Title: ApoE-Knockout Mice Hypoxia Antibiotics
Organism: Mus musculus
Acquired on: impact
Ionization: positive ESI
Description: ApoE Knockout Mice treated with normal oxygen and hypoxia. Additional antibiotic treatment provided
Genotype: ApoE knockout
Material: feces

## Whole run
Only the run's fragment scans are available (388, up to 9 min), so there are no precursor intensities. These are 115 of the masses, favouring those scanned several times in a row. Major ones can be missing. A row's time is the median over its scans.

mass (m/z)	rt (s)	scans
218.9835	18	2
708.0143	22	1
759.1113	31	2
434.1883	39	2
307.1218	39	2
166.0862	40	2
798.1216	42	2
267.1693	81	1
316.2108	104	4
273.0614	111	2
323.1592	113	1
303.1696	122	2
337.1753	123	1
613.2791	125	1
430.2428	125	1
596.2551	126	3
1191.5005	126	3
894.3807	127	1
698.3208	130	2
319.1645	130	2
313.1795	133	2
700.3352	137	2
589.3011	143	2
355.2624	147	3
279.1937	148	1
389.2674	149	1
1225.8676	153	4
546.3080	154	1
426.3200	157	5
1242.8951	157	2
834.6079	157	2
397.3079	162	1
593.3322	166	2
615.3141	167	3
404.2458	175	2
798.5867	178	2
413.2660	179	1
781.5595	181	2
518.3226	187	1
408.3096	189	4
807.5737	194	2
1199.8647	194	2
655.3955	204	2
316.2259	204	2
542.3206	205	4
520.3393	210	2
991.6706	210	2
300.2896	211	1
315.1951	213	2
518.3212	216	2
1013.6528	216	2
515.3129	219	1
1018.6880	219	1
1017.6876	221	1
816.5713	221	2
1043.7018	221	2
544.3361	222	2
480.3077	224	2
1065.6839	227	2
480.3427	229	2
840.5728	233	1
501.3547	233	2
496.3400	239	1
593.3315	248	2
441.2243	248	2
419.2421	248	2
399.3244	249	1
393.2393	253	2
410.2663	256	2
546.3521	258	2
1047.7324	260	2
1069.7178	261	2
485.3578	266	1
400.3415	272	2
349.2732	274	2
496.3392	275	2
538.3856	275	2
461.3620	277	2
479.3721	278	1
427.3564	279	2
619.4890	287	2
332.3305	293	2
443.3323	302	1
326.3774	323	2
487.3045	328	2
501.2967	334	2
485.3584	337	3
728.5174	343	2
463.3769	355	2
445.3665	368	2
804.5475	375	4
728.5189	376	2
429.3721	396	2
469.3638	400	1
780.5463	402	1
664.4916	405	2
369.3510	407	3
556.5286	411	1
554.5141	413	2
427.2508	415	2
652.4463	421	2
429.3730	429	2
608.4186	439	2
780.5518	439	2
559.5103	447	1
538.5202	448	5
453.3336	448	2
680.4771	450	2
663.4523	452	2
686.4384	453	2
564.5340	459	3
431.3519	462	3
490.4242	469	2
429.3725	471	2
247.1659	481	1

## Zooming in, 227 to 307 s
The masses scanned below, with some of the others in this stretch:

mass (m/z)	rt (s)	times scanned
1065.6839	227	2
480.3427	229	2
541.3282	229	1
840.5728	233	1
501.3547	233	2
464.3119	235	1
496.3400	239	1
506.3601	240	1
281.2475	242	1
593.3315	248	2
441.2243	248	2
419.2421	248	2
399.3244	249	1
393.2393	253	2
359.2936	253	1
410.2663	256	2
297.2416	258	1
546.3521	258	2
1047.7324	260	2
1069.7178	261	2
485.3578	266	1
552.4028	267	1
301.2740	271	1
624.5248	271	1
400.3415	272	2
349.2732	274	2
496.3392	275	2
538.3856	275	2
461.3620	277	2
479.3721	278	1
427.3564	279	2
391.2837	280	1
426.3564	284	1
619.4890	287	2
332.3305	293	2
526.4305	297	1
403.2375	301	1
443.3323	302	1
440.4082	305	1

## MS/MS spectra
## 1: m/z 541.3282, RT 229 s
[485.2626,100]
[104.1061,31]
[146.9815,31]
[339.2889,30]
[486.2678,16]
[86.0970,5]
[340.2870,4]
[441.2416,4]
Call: Small ions: 104.1061 C5H14NO+, 86.0970 C5H12N+. Commonly read as 104.1061 (choline), though other structures fit. Formula: undetermined. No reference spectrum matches.

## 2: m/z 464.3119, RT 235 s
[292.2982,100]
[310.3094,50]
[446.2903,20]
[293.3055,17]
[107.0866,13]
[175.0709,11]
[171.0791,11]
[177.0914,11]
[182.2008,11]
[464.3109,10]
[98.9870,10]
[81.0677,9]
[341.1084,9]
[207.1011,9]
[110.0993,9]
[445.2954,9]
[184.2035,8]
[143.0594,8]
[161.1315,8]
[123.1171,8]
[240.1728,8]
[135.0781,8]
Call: A weak lead: LPE O-18:2, C23H46NO6P, [M+H]+. (p = 0.66).
Peak assignments:
- 123.1171 C9H15+
- 161.1315 C12H17+
- 171.0791 C12H11O+
- 177.0914 C11H13O2+
- 207.1011 C12H15O3+
- 240.1728 C10H27NO3P+
- 292.2982 C20H38N+ loss of C3H9O6P
- 310.3094 C20H40NO+ loss of C3H7O5P
- 464.3109 C23H47NO6P+ precursor

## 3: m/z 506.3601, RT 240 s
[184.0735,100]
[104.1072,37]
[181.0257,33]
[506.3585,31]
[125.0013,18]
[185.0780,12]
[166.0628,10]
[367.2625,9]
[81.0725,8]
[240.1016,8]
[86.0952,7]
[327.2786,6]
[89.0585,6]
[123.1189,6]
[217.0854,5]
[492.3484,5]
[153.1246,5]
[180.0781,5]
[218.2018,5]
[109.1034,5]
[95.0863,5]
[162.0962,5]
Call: A weak lead: LPC O-18:2, C26H52NO6P, [M+H]+. (p = 0.67).
Peak assignments:
- 86.0952 C5H12N+
- 104.1072 C5H14NO+
- 166.0628 C5H13NO3P+
- 180.0781 C6H15NO3P+
- 181.0257 C5H10O5P+
- 184.0735 C5H15NO4P+
- 217.0854 C13H13O3+
- 506.3585 C26H53NO6P+ precursor

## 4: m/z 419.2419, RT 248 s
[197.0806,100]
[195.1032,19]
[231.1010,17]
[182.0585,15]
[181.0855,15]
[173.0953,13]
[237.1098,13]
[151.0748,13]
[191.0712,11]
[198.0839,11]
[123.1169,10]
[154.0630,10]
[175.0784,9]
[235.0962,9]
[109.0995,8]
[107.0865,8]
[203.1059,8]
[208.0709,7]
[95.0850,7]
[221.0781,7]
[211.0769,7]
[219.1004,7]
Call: Ion formula C24H35O6+; adduct and structure open. (p = 0.99). Class: Prenol lipids.
Peak assignments:
- 95.0850 C7H11+
- 123.1169 C9H15+
- 151.0748 C9H11O2+
- 173.0953 C12H13O+
- 181.0855 C10H13O3+
- 197.0806 C10H13O4+
- 203.1059 C13H15O2+
- 219.1004 C13H15O3+
- 231.1010 C14H15O3+ loss of C10H20O3
- 235.0962 C13H15O4+ loss of C11H20O2

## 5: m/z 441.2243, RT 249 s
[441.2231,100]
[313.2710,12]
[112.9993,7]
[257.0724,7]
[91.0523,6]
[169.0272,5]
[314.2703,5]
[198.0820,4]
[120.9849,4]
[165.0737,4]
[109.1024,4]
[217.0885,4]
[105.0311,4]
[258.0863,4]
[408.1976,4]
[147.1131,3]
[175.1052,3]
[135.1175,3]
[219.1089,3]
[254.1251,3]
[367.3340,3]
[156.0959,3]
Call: Ion formula probably C24H34NaO6+. A better scan would help confirm this.

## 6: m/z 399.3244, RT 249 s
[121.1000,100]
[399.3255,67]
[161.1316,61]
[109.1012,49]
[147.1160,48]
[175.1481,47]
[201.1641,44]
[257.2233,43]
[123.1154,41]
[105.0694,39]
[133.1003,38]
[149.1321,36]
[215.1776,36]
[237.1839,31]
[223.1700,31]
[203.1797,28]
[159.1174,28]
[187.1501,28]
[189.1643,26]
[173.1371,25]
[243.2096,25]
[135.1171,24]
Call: Ion formula C27H43O2+; adduct and structure open. (p = 1.00). Class: Steroids and steroid derivatives.
Ranked candidates:
- 0.09 3beta,7beta-Dihydroxy-5beta-cholestan-26-oic acid, CC(CCCC(C)C1CCC2C3C(O)CC4CC(O)CCC4(C)C3CCC12C)C(=O)O as [M+H-2H2O]+
- 0.09 3-hydroxy-5-cholestenoic acid, CC(CCCC(C)C1CCC2C3CC=C4CC(O)CCC4(C)C3CCC12C)C(=O)O as [M+H-H2O]+
- 0.82 not listed
Peak assignments:
- 105.0694 C8H9+
- 109.1012 C8H13+
- 121.1000 C9H13+
- 133.1003 C10H13+
- 135.1171 C10H15+
- 147.1160 C11H15+
- 149.1321 C11H17+
- 159.1174 C12H15+
- 161.1316 C12H17+
- 175.1481 C13H19+
- 189.1643 C14H21+
- 201.1641 C15H21+ loss of C12H22O2
- 203.1797 C15H23+ loss of C12H20O2
- 237.1839 C15H25O2+ loss of C12H18
- 243.2096 C18H27+ loss of C9H16O2
- 399.3255 C27H43O2+ precursor

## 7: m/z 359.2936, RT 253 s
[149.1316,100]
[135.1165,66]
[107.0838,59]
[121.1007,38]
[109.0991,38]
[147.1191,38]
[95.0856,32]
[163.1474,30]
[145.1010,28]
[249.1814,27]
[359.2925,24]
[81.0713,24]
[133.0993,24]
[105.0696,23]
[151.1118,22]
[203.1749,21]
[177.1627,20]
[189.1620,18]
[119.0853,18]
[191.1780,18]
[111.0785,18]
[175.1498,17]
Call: [M+H-H2O]+ of C24H40O3; best candidate, uncertain: Lithocholic acid, CC(CCC(=O)O)C1CCC2C3CCC4CC(O)CCC4(C)C3CCC12C.

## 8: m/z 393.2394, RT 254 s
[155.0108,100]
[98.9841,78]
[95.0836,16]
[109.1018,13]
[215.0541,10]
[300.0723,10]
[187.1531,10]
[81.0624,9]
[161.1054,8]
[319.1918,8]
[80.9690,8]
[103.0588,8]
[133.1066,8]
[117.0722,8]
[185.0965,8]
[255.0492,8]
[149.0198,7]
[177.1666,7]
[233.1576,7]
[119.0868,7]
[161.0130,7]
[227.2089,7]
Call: Ion formula probably C19H38O6P+. (p = 0.87).
Peak assignments:
- 98.9841 H4O4P+
- 109.1018 C8H13+
- 155.0108 C3H8O5P+
- 185.0965 C13H13O+

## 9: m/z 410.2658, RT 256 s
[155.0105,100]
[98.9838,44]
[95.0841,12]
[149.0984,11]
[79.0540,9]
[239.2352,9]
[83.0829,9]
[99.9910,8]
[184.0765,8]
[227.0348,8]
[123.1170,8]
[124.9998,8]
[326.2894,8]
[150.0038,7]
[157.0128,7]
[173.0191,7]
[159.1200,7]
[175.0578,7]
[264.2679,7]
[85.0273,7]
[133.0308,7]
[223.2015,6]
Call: Ion formula probably C19H41NO6P+. (p = 0.88).
Peak assignments:
- 79.0540 C6H7+
- 85.0273 C4H5O2+
- 98.9838 H4O4P+
- 123.1170 C9H15+
- 124.9998 C2H6O4P+
- 155.0105 C3H8O5P+
- 264.2679 C18H34N+

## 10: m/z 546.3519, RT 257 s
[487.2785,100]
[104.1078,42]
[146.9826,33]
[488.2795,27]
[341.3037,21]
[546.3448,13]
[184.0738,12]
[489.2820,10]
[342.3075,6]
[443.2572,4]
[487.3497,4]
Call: Likely the lipid LPC 18:0 (C26H54NO7P, [M+Na]+). A better scan would help confirm this. (p = 0.87).
Peak assignments:
- 104.1078 C5H14NO+
- 341.3037 C21H41O3+
- 487.2785 C23H45NaO7P+ loss of C3H9N
- 487.3497 C25H53NaO5P+ loss of CHNO2

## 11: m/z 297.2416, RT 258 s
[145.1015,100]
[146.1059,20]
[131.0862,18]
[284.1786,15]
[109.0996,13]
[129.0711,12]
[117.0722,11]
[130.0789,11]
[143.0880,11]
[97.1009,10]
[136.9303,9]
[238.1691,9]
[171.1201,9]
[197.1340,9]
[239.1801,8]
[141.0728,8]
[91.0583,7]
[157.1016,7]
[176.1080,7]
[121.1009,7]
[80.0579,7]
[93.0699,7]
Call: Ion formula C18H33O3+; adduct and structure open. (p = 0.94).
Peak assignments:
- 93.0699 C7H9+
- 97.1009 C7H13+
- 121.1009 C9H13+ loss of C9H20O3
- 131.0862 C10H11+
- 145.1015 C11H13+
- 157.1016 C12H13+

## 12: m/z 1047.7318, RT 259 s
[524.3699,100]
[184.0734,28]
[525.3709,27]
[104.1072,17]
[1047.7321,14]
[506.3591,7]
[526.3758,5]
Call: Appears at about the same time as scan 10, and the two masses fit one molecule, C26H54NO7P, as [M+Na]+ there and [2M+H]+ here. That would make the ion C52H109N2O14P2+.

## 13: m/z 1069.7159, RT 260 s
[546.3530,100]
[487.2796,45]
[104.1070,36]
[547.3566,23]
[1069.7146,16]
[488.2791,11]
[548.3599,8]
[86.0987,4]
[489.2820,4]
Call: Elutes with scan 10, and together they fit one molecule, C26H54NO7P, as [M+Na]+ there and [2M+Na]+ here. That would make the ion C52H108N2NaO14P2+.

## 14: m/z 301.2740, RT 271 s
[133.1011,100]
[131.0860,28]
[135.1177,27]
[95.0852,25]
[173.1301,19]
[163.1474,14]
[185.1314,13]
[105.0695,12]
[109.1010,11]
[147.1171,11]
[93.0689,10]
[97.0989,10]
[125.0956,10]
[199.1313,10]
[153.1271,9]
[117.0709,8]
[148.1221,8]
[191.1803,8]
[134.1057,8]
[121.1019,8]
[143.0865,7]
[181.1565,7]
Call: C18H37O3+; most likely C18H36O3 as [M+H]+. No structure assigned. (p = 0.86).
Ranked candidates for C18H36O3 [M+H]+:
- 0.09 methyl 9-hydroxyheptadecanoate, CCCCCCCCC(O)CCCCCCCC(=O)OC
- 0.04 8-hydroxyoctadecanoic acid, CCCCCCCCCCC(O)CCCCCCC(=O)O
- 0.03 7-hydroxyoctadecanoic acid, CCCCCCCCCCCC(O)CCCCCC(=O)O
- 0.03 9-hydroxy-octadecanoate, CCCCCCCCCC(O)CCCCCCCC(=O)O
- 0.81 not listed
Peak assignments:
- 93.0689 C7H9+
- 95.0852 C7H11+
- 105.0695 C8H9+
- 109.1010 C8H13+
- 121.1019 C9H13+
- 125.0956 C8H13O+
- 133.1011 C10H13+
- 147.1171 C11H15+
- 153.1271 C10H17O+
- 163.1474 C12H19+

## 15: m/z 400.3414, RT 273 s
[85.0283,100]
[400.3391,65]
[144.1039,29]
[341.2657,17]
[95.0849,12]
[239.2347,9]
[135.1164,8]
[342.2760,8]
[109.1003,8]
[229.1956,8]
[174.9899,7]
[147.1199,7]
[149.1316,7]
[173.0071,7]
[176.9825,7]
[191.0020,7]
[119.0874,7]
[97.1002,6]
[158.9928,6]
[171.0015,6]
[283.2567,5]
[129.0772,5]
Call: Ion formula C23H46NO4+; adduct and structure open. (p = 1.00).
Peak assignments:
- 85.0283 C4H5O2+
- 95.0849 C7H11+
- 97.1002 C7H13+
- 109.1003 C8H13+
- 135.1164 C10H15+
- 149.1316 C11H17+
- 400.3391 C23H46NO4+ precursor

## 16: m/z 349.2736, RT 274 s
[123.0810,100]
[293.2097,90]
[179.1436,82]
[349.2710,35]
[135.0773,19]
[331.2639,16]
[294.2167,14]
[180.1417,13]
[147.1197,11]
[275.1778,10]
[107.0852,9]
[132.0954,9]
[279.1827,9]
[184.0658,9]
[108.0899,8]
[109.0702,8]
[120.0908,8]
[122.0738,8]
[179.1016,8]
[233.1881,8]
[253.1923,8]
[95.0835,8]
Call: Ion formula C22H37O3+; adduct and structure open. A better scan would help confirm this. (p = 0.96).
Ranked candidates for C22H36O3 [M+H]+:
- 0.18 CCCC=Cc1oc(CCCCCCCCCCC(=O)O)c(C)c1C
- 0.07 12,15-Epoxy-13,14-dimethyleicosa-10,12,14-trienoic acid, CCCCCc1oc(C=CCCCCCCCCC(=O)O)c(C)c1C
- 0.03 CCCCCC1(CCCCC)OCC2(CO1)CC1=C(C)C(=O)CC1C2
- 0.72 not listed
Peak assignments:
- 107.0852 C8H11+
- 123.0810 C8H11O+
- 179.1436 C12H19O+ loss of C10H18O2
- 293.2097 C18H29O3+ loss of C4H8
- 331.2639 C22H35O2+ loss of H2O
- 349.2710 C22H37O3+ precursor

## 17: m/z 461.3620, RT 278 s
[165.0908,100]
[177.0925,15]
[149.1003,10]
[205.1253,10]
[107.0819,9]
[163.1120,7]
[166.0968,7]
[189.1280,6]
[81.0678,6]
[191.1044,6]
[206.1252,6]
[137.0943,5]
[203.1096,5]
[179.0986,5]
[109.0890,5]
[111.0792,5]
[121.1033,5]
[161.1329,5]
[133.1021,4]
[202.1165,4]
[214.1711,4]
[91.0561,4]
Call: Tentatively 13'-carboxy-alpha-tocopherol, Cc1c(C)c2c(c(C)c1O)CCC(C)(CCCC(C)CCCC(C)CCCC(C)C(=O)O)O2 or a related isomer (C29H48O4, [M+H]+). (p = 0.56).
Peak assignments:
- 161.1329 C12H17+
- 163.1120 C11H15O+
- 165.0908 C10H13O2+

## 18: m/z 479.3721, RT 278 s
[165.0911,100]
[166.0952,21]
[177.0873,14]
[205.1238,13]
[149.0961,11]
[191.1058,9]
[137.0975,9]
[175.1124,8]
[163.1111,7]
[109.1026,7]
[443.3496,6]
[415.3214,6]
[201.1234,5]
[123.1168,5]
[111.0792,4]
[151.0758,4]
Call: C29H51O5+; most likely C29H50O5 as [M+H]+. No structure assigned. A better scan would help confirm this. (p = 0.74).
Ranked candidates for C29H50O5 [M+H]+:
- 0.17 Cc1c(C)c2c(c(C)c1O)CCC(C)(CCCC(C)CCCC(C)(O)CCC(O)C(C)(C)O)O2
- 0.07 Cc1c(C)c2c(c(C)c1O)CCC(C)(CCCC(CO)CCCC(CO)CCCC(C)CO)O2
- 0.05 CCC(O)C(O)CCC(C)(O)CCCC(C)CCCC1(C)CCc2c(C)c(O)c(C)c(C)c2O1
- 0.71 not listed
Peak assignments:
- 123.1168 C9H15+
- 149.0961 C10H13O+
- 151.0758 C9H11O2+
- 163.1111 C11H15O+
- 165.0911 C10H13O2+
- 175.1124 C12H15O+
- 191.1058 C12H15O2+
- 415.3214 C27H43O3+
- 443.3496 C29H47O3+ loss of 2 H2O

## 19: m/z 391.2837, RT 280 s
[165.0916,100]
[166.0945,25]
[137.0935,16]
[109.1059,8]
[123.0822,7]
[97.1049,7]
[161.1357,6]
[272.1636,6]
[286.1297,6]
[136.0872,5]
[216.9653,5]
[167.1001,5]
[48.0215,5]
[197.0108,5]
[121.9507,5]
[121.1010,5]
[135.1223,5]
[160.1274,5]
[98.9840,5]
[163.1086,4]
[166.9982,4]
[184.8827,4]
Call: Ion formula probably C24H39O4+. (p = 0.61). Class: Benzopyrans.
Ranked candidates for C24H38O4 [M+H]+:
- 0.44 9'-Carboxy-alpha-chromanol, Cc1c(C)c2c(c(C)c1O)CCC(C)(CCCC(C)CCCC(C)C(=O)O)O2
- 0.56 not listed
Peak assignments:
- 121.1010 C9H13+
- 165.0916 C10H13O2+

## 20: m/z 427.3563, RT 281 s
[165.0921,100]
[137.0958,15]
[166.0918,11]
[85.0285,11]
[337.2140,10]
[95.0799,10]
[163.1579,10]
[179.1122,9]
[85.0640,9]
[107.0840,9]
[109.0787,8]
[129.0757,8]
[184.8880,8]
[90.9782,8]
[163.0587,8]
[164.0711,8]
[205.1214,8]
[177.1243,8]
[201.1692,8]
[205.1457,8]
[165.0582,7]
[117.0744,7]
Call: C29H47O2+; most likely C29H46O2 as [M+H]+. No structure assigned.

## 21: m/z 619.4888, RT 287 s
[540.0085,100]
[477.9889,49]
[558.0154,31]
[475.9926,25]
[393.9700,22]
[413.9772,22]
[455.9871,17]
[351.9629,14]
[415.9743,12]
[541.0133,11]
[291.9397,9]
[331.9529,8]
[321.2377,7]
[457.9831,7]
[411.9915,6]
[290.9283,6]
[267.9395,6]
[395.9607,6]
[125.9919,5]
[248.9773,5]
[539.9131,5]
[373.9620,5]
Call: Ion formula probably C36H68NaO6+. A better scan would help confirm this. Some main peaks are unassigned, so the spectrum may be mixed.

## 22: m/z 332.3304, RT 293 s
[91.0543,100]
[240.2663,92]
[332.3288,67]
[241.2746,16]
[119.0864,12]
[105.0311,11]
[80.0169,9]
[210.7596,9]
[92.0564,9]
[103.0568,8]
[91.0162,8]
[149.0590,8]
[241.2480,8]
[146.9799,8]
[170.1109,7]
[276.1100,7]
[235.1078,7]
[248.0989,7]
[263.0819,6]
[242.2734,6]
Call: Ion formula C23H42N+; adduct and structure open. A better scan would help confirm this.

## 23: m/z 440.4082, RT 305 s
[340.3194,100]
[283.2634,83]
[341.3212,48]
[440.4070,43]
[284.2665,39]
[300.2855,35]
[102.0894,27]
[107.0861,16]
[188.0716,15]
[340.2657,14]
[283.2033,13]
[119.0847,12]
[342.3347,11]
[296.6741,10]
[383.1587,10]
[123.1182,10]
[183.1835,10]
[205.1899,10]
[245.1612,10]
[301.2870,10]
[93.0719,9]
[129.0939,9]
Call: Ion formula probably C27H54NO3+. A better scan would help confirm this. (p = 0.88).
Peak assignments:
- 107.0861 C8H11+
- 119.0847 C9H11+
- 283.2634 C18H35O2+ loss of C9H19NO
- 340.3194 C21H42NO2+ loss of C6H12O
- 342.3347 C21H44NO2+ loss of C6H10O
- 440.4070 C27H54NO3+ precursor

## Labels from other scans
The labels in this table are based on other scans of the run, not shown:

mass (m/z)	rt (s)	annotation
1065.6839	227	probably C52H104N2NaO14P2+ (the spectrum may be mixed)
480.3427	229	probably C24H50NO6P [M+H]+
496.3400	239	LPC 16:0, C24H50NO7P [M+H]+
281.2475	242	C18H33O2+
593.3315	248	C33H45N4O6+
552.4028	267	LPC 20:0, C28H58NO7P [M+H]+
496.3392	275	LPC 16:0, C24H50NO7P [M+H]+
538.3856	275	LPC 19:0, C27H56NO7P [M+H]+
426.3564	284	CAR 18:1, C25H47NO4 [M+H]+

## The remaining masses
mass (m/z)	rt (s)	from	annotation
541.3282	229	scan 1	not assigned
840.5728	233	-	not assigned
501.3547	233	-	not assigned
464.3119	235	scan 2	tentatively LPE O-18:2, C23H46NO6P [M+H]+
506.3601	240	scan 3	tentatively LPC O-18:2, C26H52NO6P [M+H]+
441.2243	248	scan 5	tentatively C24H34NaO6+
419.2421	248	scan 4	C24H35O6+
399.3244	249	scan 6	C27H43O2+
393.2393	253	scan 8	tentatively C19H38O6P+
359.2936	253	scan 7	tentatively Lithocholic acid, C24H40O3 [M+H-H2O]+
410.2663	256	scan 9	tentatively C19H41NO6P+
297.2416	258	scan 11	C18H33O3+
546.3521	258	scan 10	likely LPC 18:0, C26H54NO7P [M+Na]+
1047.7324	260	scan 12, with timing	probably [2M+H]+ of the molecule that gives 546.3521 (likely LPC 18:0)
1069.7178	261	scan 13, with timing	probably [2M+Na]+ of the molecule that gives 546.3521 (likely LPC 18:0)
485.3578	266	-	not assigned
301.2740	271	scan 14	probably C18H36O3 [M+H]+
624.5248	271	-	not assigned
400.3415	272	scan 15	C23H46NO4+
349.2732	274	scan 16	probably C22H37O3+
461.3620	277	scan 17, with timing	tentatively 13'-carboxy-alpha-tocopherol or an isomer, C29H48O4 [M+H]+, though it may just be [M+H-H2O]+ of the molecule that gives 479.3721 (C29H50O5)
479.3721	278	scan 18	probably C29H50O5 [M+H]+
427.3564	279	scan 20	probably C29H46O2 [M+H]+
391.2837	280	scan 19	tentatively C24H39O4+
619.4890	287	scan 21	tentatively C36H68NaO6+ (the spectrum may be mixed)
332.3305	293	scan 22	probably C23H42N+
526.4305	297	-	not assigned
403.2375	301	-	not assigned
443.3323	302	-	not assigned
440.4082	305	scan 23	tentatively C27H54NO3+

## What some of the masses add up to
- At 258 s, 3 masses probably come from one molecule, likely LPC 18:0 (C26H54NO7P): 546.3521 [M+Na]+, 1047.7324 [2M+H]+ and 1069.7178 [2M+Na]+.